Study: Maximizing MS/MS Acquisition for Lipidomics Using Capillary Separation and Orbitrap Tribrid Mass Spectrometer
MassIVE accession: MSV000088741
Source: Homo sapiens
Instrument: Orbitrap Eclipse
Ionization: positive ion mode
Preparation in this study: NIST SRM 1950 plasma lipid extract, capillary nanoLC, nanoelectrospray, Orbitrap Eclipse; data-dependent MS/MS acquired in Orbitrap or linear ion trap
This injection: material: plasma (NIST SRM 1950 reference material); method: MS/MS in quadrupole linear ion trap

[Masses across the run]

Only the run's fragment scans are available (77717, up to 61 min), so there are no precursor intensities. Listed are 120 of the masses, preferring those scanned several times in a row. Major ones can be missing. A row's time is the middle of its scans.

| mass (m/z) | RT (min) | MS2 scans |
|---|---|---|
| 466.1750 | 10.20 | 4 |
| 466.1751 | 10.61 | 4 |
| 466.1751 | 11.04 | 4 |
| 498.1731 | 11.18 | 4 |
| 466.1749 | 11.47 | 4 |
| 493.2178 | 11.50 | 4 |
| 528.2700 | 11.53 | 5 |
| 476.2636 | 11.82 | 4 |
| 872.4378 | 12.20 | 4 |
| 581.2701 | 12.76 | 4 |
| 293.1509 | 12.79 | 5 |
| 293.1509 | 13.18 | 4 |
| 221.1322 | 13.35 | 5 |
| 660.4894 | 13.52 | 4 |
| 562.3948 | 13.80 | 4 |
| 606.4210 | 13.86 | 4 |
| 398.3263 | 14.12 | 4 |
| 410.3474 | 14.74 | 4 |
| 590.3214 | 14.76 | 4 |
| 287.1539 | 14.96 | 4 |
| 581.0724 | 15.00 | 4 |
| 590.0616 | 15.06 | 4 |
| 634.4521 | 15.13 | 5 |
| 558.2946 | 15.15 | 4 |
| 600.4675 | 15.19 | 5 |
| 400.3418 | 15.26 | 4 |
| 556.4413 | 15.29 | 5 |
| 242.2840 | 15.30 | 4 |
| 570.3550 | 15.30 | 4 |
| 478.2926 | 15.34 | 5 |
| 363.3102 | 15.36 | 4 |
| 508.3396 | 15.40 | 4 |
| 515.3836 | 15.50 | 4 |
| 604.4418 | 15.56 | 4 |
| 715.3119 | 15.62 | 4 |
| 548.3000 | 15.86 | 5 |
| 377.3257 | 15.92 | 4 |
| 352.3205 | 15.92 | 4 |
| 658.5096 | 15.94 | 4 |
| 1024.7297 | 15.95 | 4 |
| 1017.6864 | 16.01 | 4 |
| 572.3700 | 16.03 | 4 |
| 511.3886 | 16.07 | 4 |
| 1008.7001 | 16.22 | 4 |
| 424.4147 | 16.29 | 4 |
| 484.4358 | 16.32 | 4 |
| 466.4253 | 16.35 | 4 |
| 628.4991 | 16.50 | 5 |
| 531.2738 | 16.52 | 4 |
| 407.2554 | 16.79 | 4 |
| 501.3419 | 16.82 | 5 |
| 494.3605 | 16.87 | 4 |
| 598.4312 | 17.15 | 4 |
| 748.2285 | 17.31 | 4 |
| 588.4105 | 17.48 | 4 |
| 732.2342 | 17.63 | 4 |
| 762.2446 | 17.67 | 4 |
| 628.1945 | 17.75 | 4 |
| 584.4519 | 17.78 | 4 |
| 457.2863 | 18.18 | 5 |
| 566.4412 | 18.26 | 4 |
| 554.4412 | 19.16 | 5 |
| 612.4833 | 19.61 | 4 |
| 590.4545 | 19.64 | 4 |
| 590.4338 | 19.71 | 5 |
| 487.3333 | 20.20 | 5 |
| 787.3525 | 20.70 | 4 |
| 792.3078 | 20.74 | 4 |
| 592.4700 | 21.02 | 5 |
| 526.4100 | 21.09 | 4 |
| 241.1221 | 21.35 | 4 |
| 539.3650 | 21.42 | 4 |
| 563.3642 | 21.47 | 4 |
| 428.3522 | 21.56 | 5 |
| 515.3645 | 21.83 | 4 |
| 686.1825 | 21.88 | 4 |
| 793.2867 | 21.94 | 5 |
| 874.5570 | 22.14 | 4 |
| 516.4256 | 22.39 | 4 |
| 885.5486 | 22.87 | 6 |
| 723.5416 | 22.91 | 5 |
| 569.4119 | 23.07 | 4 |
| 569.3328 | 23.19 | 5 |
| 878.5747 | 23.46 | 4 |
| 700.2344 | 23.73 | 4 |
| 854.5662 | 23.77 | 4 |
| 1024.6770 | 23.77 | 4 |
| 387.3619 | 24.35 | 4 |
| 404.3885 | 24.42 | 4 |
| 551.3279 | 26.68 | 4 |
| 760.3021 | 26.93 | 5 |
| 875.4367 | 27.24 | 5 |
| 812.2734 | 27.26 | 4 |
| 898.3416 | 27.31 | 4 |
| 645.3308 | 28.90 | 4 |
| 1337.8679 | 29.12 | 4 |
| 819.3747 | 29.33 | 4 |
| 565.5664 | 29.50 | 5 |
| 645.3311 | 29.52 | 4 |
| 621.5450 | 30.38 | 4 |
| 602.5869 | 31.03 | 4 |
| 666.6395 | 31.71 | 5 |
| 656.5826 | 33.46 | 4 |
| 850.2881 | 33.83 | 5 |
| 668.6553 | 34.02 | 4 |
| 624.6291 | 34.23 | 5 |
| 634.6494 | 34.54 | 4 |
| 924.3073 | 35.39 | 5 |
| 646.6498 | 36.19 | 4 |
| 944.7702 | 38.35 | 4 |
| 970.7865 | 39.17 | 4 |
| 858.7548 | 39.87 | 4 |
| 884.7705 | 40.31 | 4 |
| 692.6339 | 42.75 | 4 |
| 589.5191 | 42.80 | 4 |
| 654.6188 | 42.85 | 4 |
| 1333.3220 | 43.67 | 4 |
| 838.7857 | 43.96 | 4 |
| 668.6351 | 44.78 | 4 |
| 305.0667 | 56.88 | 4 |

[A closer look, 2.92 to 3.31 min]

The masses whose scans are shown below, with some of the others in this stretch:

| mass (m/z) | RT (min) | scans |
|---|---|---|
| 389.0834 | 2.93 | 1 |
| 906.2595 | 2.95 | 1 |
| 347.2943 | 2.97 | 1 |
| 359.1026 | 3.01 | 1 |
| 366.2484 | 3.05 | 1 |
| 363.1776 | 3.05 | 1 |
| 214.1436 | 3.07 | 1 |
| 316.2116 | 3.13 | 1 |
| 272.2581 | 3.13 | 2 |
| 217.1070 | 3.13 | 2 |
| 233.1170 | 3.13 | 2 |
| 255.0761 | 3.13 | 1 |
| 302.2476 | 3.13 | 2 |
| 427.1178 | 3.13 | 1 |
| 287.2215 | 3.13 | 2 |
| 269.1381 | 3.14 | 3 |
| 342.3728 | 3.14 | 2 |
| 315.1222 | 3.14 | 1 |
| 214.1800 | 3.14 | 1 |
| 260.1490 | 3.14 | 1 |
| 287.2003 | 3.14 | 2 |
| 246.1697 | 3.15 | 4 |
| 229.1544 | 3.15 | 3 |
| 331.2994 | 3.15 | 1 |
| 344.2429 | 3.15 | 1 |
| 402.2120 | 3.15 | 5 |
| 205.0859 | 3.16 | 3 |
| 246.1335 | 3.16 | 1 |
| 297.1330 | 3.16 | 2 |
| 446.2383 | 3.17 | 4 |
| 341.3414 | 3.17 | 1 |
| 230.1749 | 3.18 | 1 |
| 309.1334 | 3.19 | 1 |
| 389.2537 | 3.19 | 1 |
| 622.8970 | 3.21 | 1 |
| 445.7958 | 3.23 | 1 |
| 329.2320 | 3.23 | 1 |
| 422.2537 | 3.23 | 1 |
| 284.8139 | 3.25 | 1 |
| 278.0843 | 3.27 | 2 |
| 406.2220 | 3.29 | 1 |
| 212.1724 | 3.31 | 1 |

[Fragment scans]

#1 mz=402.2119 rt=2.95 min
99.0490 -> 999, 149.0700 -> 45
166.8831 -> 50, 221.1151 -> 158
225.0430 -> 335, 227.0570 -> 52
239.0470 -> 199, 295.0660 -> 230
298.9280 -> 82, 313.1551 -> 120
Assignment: Reads as siloxane background ion. This scan alone may not settle the call. Confidence 0.93.

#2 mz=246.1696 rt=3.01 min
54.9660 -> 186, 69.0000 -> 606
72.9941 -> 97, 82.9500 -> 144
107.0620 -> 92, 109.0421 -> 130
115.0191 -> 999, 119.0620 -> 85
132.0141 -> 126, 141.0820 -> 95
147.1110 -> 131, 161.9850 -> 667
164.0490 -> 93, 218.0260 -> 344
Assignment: Tentative composition C12H24NO4+. This scan alone may not settle the call. Some main peaks are unassigned, so the spectrum may be mixed.

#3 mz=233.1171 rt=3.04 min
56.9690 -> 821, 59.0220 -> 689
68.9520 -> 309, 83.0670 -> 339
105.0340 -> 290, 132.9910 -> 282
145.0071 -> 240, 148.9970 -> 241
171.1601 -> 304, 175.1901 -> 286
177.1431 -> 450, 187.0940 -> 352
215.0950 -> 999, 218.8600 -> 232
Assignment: Tentative composition C14H17O3+. This ion alone may not settle the call. Some main peaks are unassigned, so the spectrum may be mixed.

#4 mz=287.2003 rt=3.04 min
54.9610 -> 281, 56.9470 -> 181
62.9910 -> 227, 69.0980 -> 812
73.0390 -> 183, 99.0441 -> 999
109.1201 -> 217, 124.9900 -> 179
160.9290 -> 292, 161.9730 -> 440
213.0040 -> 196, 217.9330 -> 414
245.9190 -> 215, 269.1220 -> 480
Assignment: Tentative composition C19H27O2+. Some main peaks are unassigned, so the spectrum may be mixed.

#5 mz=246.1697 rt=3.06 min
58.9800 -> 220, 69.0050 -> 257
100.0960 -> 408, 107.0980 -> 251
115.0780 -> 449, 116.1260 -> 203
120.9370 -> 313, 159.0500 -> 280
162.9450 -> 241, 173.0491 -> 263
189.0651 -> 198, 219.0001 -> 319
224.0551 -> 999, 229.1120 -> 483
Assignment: Tentative composition C12H24NO4+. This scan alone may not settle the call. Some main peaks are unassigned, so the spectrum may be mixed.

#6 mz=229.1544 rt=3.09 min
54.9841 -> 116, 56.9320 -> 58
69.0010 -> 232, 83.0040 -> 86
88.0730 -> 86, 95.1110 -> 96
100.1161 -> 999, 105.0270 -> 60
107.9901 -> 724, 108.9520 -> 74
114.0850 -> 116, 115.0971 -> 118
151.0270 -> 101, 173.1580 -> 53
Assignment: Tentative composition C11H21N2O3+. This scan alone may not settle the call. Some main peaks are unassigned, so the spectrum may be mixed.

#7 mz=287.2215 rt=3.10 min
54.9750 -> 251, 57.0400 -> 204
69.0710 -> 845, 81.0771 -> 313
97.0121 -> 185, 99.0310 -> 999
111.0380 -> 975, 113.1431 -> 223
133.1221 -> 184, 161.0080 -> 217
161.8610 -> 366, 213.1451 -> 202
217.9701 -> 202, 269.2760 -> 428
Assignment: Tentative composition C16H31O4+. Some main peaks are unassigned, so the spectrum may be mixed.

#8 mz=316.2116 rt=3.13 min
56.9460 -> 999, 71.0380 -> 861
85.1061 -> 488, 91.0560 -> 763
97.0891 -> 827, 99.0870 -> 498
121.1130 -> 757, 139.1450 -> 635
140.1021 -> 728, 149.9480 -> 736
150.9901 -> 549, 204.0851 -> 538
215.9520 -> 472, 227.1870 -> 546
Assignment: Tentative composition C16H30NO5+. Some main peaks are unassigned, so the spectrum may be mixed.

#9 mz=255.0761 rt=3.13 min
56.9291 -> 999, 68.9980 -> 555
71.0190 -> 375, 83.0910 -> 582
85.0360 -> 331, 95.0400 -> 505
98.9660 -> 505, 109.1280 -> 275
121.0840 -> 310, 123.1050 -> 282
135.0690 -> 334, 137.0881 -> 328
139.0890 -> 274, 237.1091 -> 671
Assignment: Not annotated.

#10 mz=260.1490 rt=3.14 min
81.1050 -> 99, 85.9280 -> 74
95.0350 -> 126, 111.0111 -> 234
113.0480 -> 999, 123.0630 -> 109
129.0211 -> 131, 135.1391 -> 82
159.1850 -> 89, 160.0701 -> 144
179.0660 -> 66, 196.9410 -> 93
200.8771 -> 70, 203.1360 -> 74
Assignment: Tentative composition C12H22NO5+. This scan alone may not settle the call.

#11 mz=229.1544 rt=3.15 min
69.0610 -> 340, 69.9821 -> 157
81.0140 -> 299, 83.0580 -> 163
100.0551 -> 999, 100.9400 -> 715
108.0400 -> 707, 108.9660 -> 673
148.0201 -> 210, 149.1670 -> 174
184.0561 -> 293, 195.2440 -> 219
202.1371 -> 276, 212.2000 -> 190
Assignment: Tentative composition C11H21N2O3+. This scan alone may not settle the call. Some main peaks are unassigned, so the spectrum may be mixed.

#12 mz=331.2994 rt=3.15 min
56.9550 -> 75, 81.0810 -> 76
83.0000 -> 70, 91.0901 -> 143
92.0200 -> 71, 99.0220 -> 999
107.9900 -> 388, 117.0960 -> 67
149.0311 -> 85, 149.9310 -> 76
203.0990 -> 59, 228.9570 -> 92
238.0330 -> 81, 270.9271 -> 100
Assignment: Tentative composition C23H39O+.

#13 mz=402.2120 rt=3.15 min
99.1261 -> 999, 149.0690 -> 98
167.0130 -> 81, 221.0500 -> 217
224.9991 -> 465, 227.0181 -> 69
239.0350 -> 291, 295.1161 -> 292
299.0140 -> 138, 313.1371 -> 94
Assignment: Reads as siloxane background ion. This scan alone may not settle the call. Confidence 0.93.

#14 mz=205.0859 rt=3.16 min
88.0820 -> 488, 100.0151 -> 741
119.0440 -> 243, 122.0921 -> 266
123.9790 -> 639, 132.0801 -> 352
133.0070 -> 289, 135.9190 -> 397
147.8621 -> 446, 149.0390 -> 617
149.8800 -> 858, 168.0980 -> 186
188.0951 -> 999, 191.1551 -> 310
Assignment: Tentative composition C12H13O3+. Some main peaks are unassigned, so the spectrum may be mixed.

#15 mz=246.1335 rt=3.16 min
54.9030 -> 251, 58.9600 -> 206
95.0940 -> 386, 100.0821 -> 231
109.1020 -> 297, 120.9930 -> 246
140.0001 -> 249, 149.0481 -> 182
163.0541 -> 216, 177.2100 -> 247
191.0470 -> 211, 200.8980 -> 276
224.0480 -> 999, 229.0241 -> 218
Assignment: No confident match or formula.

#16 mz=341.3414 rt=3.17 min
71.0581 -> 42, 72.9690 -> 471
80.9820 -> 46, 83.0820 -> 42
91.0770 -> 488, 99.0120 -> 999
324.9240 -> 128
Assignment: Tentative composition C22H45O2+. Some main peaks are unassigned, so the spectrum may be mixed.

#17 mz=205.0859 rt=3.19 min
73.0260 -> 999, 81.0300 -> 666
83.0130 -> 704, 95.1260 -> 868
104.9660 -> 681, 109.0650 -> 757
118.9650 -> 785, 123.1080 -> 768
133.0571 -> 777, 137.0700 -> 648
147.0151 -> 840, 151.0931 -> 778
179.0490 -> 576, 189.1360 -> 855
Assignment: Tentative composition C12H13O3+. Some main peaks are unassigned, so the spectrum may be mixed.

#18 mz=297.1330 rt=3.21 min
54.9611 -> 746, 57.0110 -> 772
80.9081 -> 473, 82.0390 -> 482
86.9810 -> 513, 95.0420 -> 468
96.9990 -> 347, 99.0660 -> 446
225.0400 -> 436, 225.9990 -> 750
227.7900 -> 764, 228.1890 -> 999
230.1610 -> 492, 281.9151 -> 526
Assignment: No annotation.

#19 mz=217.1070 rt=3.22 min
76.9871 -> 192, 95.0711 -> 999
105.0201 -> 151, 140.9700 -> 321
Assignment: Tentative composition C10H17O5+. This ion alone may not settle the call.

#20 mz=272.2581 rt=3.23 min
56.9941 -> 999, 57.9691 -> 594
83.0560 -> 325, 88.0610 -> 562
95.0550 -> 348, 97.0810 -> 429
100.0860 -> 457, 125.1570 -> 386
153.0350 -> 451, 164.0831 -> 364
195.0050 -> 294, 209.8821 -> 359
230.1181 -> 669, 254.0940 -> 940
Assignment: Tentative composition C16H34NO2+. Some main peaks are unassigned, so the spectrum may be mixed.

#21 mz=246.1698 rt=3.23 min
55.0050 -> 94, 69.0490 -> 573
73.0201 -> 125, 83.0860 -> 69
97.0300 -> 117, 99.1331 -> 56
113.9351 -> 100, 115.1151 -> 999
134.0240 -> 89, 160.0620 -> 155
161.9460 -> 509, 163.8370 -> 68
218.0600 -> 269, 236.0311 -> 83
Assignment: Tentative composition C12H24NO4+. Some main peaks are unassigned, so the spectrum may be mixed.

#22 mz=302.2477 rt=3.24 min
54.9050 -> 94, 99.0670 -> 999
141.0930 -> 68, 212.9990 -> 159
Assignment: Tentative composition C20H32NO+. Confidence 0.53.
Structure candidates for C20H31NO [M+H]+, most likely first: OC(CCN1CCCCC1)(c1ccccc1)C1CCCCC1 (0.11); other (0.89)

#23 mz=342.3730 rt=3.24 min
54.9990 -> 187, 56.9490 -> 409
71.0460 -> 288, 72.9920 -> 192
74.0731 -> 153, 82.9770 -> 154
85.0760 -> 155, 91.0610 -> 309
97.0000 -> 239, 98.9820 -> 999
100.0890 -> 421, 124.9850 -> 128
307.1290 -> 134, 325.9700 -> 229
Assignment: No confident match or formula.

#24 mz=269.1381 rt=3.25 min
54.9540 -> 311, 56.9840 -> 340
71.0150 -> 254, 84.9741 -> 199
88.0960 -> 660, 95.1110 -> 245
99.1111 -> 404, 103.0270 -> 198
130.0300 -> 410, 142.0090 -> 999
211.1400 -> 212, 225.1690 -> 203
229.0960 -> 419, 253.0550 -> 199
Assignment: No confident match or formula.

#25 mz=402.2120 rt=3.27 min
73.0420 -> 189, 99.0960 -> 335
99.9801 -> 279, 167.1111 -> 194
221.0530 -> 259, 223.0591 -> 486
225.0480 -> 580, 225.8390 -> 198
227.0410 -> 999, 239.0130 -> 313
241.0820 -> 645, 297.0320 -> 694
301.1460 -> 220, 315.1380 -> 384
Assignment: Reads as siloxane background ion. This scan alone may not settle the call. Confidence 0.93.

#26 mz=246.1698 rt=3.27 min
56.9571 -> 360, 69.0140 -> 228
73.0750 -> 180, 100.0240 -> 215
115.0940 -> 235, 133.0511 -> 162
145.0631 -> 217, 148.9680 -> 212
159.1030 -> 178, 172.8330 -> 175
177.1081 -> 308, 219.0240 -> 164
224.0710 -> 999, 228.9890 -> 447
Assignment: Tentative composition C12H24NO4+. This scan alone may not settle the call. Some main peaks are unassigned, so the spectrum may be mixed.

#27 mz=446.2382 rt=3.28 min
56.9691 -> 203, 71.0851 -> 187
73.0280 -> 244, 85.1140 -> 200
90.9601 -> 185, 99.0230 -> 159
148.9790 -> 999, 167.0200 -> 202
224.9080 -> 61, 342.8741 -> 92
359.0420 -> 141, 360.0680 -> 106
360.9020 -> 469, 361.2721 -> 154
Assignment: Unknown.

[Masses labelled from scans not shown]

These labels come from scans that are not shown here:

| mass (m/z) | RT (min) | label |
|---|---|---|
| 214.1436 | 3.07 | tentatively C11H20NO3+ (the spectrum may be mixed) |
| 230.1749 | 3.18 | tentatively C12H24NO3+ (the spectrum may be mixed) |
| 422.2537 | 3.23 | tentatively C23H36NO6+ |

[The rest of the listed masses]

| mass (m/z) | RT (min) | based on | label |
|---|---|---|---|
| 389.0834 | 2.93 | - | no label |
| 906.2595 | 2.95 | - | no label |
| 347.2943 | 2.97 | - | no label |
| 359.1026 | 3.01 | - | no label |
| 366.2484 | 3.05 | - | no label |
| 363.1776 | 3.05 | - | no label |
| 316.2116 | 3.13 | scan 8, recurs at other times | tentatively C16H30NO5+ (the spectrum may be mixed) (perhaps background, or a peak's tail) |
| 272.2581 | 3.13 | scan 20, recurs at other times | tentatively C16H34NO2+ (the spectrum may be mixed) (perhaps background, or a peak's tail) |
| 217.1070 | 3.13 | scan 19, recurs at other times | tentatively C10H17O5+ (perhaps background, or a peak's tail) |
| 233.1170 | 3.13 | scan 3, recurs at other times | tentatively C14H17O3+ (the spectrum may be mixed) (perhaps background, or a peak's tail) |
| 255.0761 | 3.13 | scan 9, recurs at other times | no label (perhaps background, or a peak's tail) |
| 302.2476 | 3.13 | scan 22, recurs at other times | tentatively C20H32NO+ (perhaps background, or a peak's tail) |
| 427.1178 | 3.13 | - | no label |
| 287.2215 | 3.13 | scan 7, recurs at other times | tentatively C16H31O4+ (the spectrum may be mixed) (perhaps background, or a peak's tail) |
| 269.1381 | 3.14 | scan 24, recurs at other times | no label (perhaps background, or a peak's tail) |
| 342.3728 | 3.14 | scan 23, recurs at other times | no label (perhaps background, or a peak's tail) |
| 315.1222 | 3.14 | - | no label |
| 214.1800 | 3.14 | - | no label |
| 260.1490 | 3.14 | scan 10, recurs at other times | tentatively C12H22NO5+ (perhaps background, or a peak's tail) |
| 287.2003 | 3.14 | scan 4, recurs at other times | tentatively C19H27O2+ (the spectrum may be mixed) (perhaps background, or a peak's tail) |
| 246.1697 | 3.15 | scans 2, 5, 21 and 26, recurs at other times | tentatively C12H24NO4+ (the spectrum may be mixed) (perhaps background, or a peak's tail) |
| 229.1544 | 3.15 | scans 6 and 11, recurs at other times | tentatively C11H21N2O3+ (the spectrum may be mixed) (perhaps background, or a peak's tail) |
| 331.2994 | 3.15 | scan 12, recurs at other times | tentatively C23H39O+ (perhaps background, or a peak's tail) |
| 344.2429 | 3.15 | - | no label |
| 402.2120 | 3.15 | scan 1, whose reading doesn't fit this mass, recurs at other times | no label (perhaps background, or a peak's tail) |
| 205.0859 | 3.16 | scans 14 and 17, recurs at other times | tentatively C12H13O3+ (the spectrum may be mixed) (perhaps background, or a peak's tail) |
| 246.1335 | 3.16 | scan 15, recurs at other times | no label (perhaps background, or a peak's tail) |
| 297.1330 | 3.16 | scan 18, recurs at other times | no label (perhaps background, or a peak's tail) |
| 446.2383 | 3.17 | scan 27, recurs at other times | no label (perhaps background, or a peak's tail) |
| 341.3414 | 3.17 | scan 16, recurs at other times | tentatively C22H45O2+ (the spectrum may be mixed) (perhaps background, or a peak's tail) |
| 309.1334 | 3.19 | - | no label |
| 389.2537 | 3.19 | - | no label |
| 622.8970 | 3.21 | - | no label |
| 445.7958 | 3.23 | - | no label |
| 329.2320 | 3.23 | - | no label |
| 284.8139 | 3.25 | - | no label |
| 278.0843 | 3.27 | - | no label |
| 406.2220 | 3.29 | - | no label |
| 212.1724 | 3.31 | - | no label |